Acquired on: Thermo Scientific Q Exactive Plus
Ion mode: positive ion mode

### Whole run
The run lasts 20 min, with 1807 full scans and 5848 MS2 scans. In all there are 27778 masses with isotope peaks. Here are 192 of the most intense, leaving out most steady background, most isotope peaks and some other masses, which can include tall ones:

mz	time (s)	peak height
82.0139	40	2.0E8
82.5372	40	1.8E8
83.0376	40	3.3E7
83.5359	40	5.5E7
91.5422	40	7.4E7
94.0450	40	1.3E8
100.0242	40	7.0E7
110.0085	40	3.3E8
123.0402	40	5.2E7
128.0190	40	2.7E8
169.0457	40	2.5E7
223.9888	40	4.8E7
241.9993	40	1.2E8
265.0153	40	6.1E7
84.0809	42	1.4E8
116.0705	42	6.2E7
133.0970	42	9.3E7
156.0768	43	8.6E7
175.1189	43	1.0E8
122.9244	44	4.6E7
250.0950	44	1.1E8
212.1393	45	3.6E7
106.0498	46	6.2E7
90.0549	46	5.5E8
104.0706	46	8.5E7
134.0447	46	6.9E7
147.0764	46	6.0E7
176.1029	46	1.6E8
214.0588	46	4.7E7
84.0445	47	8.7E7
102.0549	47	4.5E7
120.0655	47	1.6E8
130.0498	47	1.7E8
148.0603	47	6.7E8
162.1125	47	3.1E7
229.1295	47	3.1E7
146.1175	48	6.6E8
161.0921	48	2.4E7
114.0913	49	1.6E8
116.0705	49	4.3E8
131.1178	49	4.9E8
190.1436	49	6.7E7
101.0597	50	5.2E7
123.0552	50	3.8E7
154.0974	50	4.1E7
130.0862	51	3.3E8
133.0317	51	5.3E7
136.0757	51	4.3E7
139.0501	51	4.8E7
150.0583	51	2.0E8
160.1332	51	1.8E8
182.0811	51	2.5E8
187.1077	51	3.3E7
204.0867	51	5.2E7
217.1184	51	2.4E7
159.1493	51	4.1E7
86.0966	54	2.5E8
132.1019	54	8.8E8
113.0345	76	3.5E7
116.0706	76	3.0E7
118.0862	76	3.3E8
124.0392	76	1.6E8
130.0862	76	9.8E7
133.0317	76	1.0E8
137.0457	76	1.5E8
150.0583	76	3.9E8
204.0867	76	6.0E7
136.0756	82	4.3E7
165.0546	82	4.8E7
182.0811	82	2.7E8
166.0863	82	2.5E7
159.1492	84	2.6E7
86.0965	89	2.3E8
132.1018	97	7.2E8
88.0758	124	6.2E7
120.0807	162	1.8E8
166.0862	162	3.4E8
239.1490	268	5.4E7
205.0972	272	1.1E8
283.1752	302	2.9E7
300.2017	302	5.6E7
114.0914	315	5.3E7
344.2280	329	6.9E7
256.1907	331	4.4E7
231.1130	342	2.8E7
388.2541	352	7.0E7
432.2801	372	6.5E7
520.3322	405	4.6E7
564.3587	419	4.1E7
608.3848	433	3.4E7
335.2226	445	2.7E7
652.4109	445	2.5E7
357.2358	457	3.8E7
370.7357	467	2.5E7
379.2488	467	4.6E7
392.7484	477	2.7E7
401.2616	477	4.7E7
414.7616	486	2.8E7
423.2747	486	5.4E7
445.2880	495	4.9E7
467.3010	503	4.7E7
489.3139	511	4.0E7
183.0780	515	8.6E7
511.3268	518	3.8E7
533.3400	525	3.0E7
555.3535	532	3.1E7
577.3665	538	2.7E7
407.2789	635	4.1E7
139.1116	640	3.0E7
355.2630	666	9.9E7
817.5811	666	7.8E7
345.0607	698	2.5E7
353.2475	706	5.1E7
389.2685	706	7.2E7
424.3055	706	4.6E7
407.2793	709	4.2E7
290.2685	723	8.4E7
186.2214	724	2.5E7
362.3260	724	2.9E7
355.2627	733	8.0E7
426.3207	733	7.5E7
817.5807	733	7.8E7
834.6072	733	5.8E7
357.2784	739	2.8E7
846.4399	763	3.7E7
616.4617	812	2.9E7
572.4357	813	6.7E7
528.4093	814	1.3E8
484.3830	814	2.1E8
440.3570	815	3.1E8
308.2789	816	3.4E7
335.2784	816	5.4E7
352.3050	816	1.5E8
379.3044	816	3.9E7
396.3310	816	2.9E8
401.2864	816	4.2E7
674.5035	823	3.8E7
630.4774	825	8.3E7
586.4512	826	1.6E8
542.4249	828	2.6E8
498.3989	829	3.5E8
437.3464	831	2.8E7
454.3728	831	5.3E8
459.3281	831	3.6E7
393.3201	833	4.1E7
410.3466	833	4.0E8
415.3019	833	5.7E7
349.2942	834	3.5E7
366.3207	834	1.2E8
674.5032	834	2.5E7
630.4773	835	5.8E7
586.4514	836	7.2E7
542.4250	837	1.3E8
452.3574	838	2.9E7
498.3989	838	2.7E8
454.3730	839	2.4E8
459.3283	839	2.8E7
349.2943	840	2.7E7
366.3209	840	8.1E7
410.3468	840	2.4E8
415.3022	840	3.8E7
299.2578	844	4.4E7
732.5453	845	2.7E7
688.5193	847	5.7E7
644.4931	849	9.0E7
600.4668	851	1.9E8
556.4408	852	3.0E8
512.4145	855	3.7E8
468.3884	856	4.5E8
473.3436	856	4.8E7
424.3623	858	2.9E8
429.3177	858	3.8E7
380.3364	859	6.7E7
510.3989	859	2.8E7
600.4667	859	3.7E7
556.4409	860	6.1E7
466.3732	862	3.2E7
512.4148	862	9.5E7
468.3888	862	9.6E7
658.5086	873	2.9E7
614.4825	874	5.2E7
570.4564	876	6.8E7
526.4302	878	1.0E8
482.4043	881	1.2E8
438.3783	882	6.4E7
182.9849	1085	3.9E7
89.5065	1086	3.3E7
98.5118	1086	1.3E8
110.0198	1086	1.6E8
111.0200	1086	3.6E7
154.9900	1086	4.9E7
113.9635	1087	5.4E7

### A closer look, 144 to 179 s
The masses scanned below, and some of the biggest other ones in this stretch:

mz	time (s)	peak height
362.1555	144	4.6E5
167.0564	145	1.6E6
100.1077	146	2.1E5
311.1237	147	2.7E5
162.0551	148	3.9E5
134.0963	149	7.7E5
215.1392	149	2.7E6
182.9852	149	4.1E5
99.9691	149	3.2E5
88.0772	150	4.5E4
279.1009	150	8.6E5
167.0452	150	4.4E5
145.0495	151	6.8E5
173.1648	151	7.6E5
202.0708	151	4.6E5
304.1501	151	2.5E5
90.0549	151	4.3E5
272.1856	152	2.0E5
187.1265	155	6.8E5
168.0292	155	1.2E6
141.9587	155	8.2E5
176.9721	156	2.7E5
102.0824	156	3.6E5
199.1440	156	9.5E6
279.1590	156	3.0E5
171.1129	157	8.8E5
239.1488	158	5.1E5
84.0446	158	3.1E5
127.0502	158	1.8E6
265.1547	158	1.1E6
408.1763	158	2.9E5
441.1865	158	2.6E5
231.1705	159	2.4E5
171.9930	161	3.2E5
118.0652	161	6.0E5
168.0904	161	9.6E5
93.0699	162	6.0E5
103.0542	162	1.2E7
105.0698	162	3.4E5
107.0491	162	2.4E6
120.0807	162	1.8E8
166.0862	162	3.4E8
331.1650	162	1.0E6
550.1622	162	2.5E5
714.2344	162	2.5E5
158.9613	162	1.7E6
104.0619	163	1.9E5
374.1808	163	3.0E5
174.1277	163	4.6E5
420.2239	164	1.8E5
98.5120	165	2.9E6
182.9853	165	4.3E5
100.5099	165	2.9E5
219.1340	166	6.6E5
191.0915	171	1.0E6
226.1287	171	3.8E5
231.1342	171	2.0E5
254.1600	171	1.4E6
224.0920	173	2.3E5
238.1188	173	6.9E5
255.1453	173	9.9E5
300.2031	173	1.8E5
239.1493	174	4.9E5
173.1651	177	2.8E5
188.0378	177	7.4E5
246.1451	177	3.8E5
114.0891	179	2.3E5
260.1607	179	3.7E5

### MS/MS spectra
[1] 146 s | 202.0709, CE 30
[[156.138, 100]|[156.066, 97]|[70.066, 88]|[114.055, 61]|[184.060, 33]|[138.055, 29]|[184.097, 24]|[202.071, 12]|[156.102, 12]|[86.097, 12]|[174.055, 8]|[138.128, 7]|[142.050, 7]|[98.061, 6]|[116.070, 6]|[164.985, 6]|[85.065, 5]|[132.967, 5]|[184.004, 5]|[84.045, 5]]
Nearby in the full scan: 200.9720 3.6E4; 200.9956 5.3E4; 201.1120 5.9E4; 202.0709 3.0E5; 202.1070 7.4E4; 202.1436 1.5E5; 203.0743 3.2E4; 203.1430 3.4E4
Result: Ion C8H12NO5+, likely [M+H]+ of C8H11NO5; structure open. Estimated probability 0.88.
Assigned peaks:
70.066 C4H8N+ (C4H4O5 lost)
84.045 C4H6NO+ (C4H6O4 lost)
85.065 C5H9O+ (C3H3NO4 lost)
86.097 C5H12N+ (C3O5 lost)
98.061 C5H8NO+ (C3H4O4 lost)
114.055 C5H8NO2+ (C3H4O3 lost)
116.070 C5H10NO2+ (C3H2O3 lost)
138.055 C7H8NO2+ (CH2O2 + H2O lost)
142.050 C6H8NO3+ (C2H4O2 lost)
156.066 C7H10NO3+ (CH2O2 lost)
184.060 C8H10NO4+ (H2O lost)
202.071 C8H12NO5+ (precursor)
Chance of each structure for C8H11NO5 [M+H]+:
1-(2-carboxyacetyl)pyrrolidine-2-carboxylic acid, O=C(O)CC(=O)N1CCCC1C(=O)O 0.39
other 0.61

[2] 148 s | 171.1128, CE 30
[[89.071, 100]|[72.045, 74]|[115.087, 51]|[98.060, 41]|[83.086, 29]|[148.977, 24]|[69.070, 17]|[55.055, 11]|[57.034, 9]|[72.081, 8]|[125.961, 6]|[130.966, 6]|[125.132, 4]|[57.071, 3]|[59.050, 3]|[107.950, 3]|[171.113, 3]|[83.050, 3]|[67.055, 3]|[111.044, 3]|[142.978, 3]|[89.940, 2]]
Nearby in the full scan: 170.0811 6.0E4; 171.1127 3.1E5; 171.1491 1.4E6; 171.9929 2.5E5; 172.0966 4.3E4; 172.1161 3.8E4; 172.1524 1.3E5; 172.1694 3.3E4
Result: Ion C8H15N2O2+, likely [M+H]+ of C8H14N2O2; structure open. Estimated probability 0.81. The spectrum may be mixed.
Assigned peaks:
55.055 C4H7+ (C4H8N2O2 lost)
57.034 C3H5O+ (C5H10N2O lost)
69.070 C5H9+ (C3H6N2O2 lost)
72.045 C3H6NO+ (C5H9NO lost)
72.081 C4H10N+ (C4H5NO2 lost)
83.086 C6H11+ (C2H4N2O2 lost)
89.071 C3H9N2O+ (C5H6O lost)
98.060 C5H8NO+ (C3H7NO lost)
115.087 C5H11N2O+ (C3H4O lost)
171.113 C8H15N2O2+ (precursor)

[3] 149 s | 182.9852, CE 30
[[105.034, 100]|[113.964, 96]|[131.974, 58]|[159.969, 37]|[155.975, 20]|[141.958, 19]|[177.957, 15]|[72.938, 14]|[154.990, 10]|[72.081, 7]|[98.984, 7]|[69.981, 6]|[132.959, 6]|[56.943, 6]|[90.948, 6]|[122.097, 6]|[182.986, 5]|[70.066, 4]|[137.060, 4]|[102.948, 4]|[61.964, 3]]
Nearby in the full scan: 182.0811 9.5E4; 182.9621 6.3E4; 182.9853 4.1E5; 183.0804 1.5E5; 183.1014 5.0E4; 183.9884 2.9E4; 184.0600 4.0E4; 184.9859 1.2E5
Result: Reads as inorganic or metal-containing ion. Estimated probability 0.80.

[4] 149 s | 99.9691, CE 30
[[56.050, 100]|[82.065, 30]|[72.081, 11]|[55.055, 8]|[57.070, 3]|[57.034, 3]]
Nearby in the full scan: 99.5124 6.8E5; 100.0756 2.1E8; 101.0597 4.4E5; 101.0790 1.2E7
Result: No formula scored well. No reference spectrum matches. The spectrum may be mixed.

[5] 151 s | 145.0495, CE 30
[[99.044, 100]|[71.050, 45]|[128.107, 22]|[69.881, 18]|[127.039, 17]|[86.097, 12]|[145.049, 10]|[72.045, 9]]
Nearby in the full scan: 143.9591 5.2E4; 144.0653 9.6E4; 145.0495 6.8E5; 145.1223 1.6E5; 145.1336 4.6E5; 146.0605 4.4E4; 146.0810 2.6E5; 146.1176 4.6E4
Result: Mass differences fit H2O to 127.039, CH2O2 to 99.044, C2H2O3 to 71.050. By mass alone: 127.039 C6H7O3+, 99.044 C5H7O2+, 71.050 C4H7O+. No formula scored well. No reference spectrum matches.

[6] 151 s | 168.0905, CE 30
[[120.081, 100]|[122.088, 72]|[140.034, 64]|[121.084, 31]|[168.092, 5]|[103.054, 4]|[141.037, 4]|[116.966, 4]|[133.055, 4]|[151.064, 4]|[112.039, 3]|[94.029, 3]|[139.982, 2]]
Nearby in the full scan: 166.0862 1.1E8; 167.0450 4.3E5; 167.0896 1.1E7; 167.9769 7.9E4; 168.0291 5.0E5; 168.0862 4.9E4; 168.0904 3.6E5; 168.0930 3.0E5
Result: By mass alone: 120.081 C8H10N+. Commonly read as 120.081 (phenylalanine immonium), though other structures fit. No formula scored well. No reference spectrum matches. The spectrum may be mixed.

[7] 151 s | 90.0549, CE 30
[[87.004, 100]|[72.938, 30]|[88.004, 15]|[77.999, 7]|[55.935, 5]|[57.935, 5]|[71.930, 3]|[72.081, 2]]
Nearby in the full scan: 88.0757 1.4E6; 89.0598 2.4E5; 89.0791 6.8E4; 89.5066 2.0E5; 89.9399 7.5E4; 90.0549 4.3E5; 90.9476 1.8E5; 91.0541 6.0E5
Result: Ion formula C3H8NO2+; adduct and structure open. Some main peaks are unassigned, so the spectrum may be mixed.

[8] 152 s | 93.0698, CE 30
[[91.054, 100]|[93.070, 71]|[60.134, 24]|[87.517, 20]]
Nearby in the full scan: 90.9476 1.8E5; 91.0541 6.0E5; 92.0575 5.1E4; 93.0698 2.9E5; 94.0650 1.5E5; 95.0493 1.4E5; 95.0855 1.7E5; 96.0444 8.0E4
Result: Ion formula C7H9+; adduct and structure open. A better scan would help confirm this.

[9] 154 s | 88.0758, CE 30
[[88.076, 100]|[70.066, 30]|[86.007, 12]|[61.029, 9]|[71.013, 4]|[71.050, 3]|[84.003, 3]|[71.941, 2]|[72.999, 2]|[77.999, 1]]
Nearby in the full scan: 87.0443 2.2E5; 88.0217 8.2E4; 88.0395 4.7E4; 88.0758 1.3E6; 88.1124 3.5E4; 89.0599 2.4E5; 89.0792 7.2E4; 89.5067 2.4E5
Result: Ion C4H10NO+, likely [M+H]+ of C4H9NO; structure open. Estimated probability 0.89.
Assigned peaks:
70.066 C4H8N+ (H2O lost)
71.050 C4H7O+ (NH3 lost)
88.076 C4H10NO+ (precursor)

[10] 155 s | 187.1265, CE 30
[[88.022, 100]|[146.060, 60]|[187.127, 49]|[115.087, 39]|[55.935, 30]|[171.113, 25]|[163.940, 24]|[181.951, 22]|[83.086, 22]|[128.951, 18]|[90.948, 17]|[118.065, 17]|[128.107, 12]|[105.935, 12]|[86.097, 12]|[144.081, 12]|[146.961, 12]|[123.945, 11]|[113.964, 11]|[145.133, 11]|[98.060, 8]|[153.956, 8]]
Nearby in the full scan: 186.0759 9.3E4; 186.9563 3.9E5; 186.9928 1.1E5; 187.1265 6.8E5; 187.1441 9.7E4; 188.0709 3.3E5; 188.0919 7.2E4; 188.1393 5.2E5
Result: Ion formula C9H19N2S+; adduct and structure open. A better scan would help confirm this. Some main peaks are unassigned, so the spectrum may be mixed.

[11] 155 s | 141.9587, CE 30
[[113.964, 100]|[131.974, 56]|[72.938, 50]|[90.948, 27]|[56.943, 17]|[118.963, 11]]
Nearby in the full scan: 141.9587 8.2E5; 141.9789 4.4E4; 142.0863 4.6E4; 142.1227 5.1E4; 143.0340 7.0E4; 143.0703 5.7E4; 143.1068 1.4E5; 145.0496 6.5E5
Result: Reads as inorganic or metal-containing ion. Estimated probability 0.80.

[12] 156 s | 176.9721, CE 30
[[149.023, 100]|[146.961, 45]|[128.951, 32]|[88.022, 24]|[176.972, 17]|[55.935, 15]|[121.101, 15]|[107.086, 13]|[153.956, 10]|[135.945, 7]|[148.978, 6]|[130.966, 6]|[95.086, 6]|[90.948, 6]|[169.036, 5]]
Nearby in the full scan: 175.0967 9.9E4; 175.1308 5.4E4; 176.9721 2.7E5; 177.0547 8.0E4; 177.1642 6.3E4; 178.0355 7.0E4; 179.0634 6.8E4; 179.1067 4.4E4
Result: Reads as inorganic or metal-containing ion. Estimated probability 0.80.

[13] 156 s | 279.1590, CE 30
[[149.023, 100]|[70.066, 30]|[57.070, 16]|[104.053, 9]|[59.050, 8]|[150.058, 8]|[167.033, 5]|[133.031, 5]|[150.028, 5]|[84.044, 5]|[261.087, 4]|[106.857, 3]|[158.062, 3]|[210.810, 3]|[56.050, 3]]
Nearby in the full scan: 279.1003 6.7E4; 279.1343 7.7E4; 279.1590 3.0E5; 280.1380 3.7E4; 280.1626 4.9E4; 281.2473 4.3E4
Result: By mass alone: 70.066 C4H8N+, 59.050 C3H7O+, 57.070 C4H9+. Commonly read as 70.066 (proline immonium), though other structures fit. No formula scored well. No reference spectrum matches.

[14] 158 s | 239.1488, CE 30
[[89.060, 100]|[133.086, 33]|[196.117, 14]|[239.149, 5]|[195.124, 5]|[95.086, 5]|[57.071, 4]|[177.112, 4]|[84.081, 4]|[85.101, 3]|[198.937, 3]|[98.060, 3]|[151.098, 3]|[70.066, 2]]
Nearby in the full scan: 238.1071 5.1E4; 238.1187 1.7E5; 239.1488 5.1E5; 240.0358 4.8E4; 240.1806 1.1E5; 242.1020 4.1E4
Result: Likely pentaethylene glycol, OCCOCCOCCOCCOCCO (C10H22O6, [M+H]+). Estimated probability 0.88. Likely class: Organooxygen compounds.
Assigned peaks:
57.071 C4H9+ (C6H14O6 lost)
89.060 C4H9O2+ (C6H14O4 lost)
95.086 C7H11+
195.124 C8H19O5+ (C2H4O lost)
239.149 C10H23O6+ (precursor)
Chance of each structure for C10H22O6 [M+H]+:
pentaethylene glycol, OCCOCCOCCOCCOCCO 0.88
other 0.12

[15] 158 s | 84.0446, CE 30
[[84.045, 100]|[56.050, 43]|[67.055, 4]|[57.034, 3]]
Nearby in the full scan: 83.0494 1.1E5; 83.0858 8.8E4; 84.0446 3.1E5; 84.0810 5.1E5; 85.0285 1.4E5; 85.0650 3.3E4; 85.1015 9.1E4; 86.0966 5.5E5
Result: Ion formula probably C4H6NO+. Estimated probability 0.79. The spectrum may be mixed.
Assigned peaks:
56.050 C3H6N+ (CO lost)
57.034 C3H5O+ (HCN lost)
84.045 C4H6NO+ (precursor)
Chance of each structure for C4H5NO [M+H]+:
allyl isocyanate, C=CCN=C=O 0.21
other 0.79

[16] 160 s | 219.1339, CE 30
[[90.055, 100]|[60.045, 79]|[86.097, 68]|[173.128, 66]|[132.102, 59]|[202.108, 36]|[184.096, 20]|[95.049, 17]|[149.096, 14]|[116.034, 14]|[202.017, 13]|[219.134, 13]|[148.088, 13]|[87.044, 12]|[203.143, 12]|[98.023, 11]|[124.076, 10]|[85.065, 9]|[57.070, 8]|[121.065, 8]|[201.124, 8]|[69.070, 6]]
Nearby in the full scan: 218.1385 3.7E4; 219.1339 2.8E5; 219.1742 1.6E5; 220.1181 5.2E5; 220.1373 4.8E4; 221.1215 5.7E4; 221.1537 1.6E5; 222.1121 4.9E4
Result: [M+H]+ of C9H18N2O4; a weak lead is Serylleucine, CC(C)CC(NC(=O)C(N)CO)C(=O)O or something close to it. Estimated probability 0.62.
Assigned peaks:
57.070 C4H9+ (C5H10N2O4 lost)
60.045 C2H6NO+ (C7H13NO3 lost)
69.070 C5H9+ (C4H10N2O4 lost)
85.065 C5H9O+ (C4H10N2O3 lost)
86.097 C5H12N+ (C4H7NO4 lost)
87.044 C4H7O2+ (C5H12N2O2 lost)
90.055 C3H8NO2+ (C6H11NO2 lost)
95.049 C6H7O+
98.023 C4H4NO2+
116.034 C4H6NO3+ (C5H13NO lost)
121.065 C8H9O+
124.076 C7H10NO+
132.102 C6H14NO2+ (C3H5NO2 lost)
173.128 C8H17N2O2+ (CH2O2 lost)
184.096 C9H14NO3+ (H2O + NH3 lost)
201.124 C9H17N2O3+ (H2O lost)
202.108 C9H16NO4+ (NH3 lost)
219.134 C9H19N2O4+ (precursor)
Chance of each structure for C9H18N2O4 [M+H]+:
Serylleucine, CC(C)CC(NC(=O)C(N)CO)C(=O)O 0.15
Ser-Ile, CCC(C)C(NC(=O)C(N)CO)C(=O)O 0.15
other 0.70

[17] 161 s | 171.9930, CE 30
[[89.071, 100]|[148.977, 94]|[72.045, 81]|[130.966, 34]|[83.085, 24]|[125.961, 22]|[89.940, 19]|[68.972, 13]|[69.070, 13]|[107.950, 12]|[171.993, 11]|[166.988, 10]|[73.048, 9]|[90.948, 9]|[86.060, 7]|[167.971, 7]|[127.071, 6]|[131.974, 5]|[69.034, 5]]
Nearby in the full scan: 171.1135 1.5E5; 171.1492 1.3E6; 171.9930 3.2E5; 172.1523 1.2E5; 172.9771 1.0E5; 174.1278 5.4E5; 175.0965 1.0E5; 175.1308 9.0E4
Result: Reads as inorganic or metal-containing ion. Estimated probability 0.80.

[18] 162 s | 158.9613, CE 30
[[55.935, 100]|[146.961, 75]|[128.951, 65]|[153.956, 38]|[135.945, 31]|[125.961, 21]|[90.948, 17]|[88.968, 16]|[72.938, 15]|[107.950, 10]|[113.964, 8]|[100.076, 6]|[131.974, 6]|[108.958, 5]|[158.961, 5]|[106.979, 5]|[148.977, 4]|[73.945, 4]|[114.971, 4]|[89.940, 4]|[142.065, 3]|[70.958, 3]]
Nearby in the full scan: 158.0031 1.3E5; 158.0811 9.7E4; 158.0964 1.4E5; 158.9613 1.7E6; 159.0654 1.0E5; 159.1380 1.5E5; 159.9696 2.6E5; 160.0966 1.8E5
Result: Reads as salt cluster ion. Estimated probability 0.80.

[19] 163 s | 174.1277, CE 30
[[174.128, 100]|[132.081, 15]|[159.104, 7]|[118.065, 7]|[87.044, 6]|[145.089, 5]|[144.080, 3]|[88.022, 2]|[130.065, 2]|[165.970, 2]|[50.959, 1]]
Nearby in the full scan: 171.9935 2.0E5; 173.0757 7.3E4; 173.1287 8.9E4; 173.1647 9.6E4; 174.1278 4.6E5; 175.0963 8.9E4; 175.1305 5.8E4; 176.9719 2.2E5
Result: Tentatively 2,2,4-Trimethyl-1,2-dihydroquinoline, CC1=CC(C)(C)Nc2ccccc21 (C12H15N, [M+H]+). Estimated probability 0.64. Likely class: Quinolines and derivatives.
Assigned peaks:
118.065 C8H8N+ (C4H8 lost)
130.065 C9H8N+ (C3H8 lost)
132.081 C9H10N+ (C3H6 lost)
144.080 C10H10N+ (C2H6 lost)
145.089 C10H11N+•
159.104 C11H13N+•
174.128 C12H16N+ (precursor)
Chance of each structure for C12H15N [M+H]+:
2,2,4-Trimethyl-1,2-dihydroquinoline, CC1=CC(C)(C)Nc2ccccc21 0.64
other 0.36

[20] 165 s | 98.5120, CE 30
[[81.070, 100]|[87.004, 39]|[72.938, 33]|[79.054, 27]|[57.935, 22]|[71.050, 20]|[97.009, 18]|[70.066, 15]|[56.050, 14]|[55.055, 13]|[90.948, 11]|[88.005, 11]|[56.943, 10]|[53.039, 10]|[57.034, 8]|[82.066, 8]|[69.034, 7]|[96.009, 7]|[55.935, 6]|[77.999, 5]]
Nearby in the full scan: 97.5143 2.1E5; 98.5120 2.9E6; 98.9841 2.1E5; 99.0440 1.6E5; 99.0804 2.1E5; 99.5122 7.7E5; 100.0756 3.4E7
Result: No formula scored well. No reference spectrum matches.

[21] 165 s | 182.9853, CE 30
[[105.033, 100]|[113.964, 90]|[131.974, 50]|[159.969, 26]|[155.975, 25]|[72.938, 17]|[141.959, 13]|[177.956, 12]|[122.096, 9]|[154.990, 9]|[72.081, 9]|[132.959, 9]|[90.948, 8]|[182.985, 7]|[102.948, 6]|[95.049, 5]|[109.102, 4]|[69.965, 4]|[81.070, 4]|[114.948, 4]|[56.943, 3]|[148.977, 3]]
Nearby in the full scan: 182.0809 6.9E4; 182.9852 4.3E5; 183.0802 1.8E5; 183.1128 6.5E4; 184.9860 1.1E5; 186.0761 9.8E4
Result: Reads as inorganic or metal-containing ion. Estimated probability 0.80.

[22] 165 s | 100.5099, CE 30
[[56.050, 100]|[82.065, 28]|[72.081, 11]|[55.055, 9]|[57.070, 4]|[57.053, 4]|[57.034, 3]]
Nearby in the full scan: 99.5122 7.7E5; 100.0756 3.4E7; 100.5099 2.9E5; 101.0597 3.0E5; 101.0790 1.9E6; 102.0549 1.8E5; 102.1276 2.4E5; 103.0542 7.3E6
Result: No formula scored well. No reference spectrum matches. The spectrum may be mixed.

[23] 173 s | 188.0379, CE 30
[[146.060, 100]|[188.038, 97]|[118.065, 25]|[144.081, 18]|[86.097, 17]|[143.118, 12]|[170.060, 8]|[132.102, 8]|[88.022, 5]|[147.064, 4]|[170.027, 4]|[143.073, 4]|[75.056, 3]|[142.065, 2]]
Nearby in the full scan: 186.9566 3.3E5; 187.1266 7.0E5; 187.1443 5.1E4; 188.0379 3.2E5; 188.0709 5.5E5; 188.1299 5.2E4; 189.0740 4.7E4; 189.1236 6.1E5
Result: Likely calcium adduct ion: CaC9H10NO+. Estimated probability 0.56. The spectrum may be mixed.

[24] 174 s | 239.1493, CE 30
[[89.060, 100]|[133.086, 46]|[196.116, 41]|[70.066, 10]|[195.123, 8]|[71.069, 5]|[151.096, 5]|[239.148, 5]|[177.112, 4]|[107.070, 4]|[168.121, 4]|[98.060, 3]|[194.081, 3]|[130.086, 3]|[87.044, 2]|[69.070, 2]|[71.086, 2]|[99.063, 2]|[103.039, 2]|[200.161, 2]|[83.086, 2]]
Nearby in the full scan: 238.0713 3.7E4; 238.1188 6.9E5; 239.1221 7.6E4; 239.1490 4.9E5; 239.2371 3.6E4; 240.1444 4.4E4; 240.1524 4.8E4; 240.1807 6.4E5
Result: By mass alone: 89.060 C4H9O2+, 70.066 C4H8N+. Commonly read as 89.060 (polyethylene glycol unit), though other structures fit. No formula scored well. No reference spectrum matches.

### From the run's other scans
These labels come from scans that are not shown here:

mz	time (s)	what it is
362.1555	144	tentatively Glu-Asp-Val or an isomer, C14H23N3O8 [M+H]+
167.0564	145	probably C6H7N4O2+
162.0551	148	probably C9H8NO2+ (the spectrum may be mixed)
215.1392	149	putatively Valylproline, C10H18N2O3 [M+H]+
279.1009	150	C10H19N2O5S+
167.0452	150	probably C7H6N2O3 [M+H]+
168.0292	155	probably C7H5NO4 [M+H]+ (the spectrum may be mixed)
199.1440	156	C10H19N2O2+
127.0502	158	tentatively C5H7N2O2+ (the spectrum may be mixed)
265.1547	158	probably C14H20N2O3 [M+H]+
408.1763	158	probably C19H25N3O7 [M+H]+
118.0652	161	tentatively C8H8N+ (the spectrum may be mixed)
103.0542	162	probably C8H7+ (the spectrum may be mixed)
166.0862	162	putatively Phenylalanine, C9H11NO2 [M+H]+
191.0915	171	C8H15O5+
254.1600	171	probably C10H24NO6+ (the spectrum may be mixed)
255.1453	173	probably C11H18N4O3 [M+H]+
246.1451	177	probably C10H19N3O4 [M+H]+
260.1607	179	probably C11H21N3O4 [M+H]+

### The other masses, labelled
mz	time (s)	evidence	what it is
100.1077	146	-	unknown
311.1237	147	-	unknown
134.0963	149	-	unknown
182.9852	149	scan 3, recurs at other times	probably an inorganic or metal-containing ion (perhaps background, or a peak's tail)
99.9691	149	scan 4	unknown
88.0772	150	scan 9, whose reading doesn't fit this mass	unknown
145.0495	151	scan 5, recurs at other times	unknown (perhaps background, or a peak's tail)
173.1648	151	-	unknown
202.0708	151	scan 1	probably C8H11NO5 [M+H]+
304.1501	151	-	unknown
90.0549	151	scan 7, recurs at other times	probably C3H8NO2+ (the spectrum may be mixed) (perhaps background, or a peak's tail)
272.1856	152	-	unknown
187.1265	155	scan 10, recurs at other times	probably C9H19N2S+ (the spectrum may be mixed) (perhaps background, or a peak's tail)
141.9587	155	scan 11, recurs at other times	probably an inorganic or metal-containing ion (perhaps background, or a peak's tail)
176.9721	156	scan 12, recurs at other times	probably an inorganic or metal-containing ion (perhaps background, or a peak's tail)
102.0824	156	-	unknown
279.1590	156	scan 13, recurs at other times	unknown (perhaps background, or a peak's tail)
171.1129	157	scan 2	probably C8H14N2O2 [M+H]+ (the spectrum may be mixed)
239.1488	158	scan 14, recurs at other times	likely pentaethylene glycol, C10H22O6 [M+H]+, usually a lab contaminant (perhaps background, or a peak's tail)
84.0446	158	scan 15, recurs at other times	tentatively C4H6NO+ (the spectrum may be mixed) (perhaps background, or a peak's tail)
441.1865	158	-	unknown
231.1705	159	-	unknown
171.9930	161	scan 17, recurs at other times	probably an inorganic or metal-containing ion (perhaps background, or a peak's tail)
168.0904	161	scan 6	unknown
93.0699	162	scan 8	probably C7H9+
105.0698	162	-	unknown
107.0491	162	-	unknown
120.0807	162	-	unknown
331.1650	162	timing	probably [2M+H]+ of the molecule that gives 166.0862 (putatively Phenylalanine)
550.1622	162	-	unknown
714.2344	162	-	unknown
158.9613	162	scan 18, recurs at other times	probably a salt cluster ion (perhaps background, or a peak's tail)
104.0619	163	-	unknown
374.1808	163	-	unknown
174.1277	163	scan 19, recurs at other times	tentatively 2,2,4-Trimethyl-1,2-dihydroquinoline, C12H15N [M+H]+, usually a lab contaminant (perhaps background, or a peak's tail)
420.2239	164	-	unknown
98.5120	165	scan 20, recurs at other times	unknown (perhaps background, or a peak's tail)
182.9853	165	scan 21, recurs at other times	probably an inorganic or metal-containing ion (perhaps background, or a peak's tail)
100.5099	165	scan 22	unknown
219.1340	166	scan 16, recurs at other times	tentatively Serylleucine or an isomer, C9H18N2O4 [M+H]+ (perhaps background, or a peak's tail)
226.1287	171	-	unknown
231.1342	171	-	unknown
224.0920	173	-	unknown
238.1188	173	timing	probably [M+H-NH3]+ of the molecule that gives 255.1453 (C11H18N4O3)
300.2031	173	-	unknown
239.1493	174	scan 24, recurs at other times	unknown (perhaps background, or a peak's tail)
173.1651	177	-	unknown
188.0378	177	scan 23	probably a calcium adduct ion
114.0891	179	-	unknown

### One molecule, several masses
- At 162 s, 2 masses probably come from one molecule, putatively Phenylalanine (C9H11NO2): 166.0862 [M+H]+ and 331.1650 [2M+H]+.
- At 173 s, 2 masses probably come from one molecule, C11H18N4O3: 255.1453 [M+H]+ and 238.1188 [M+H-NH3]+.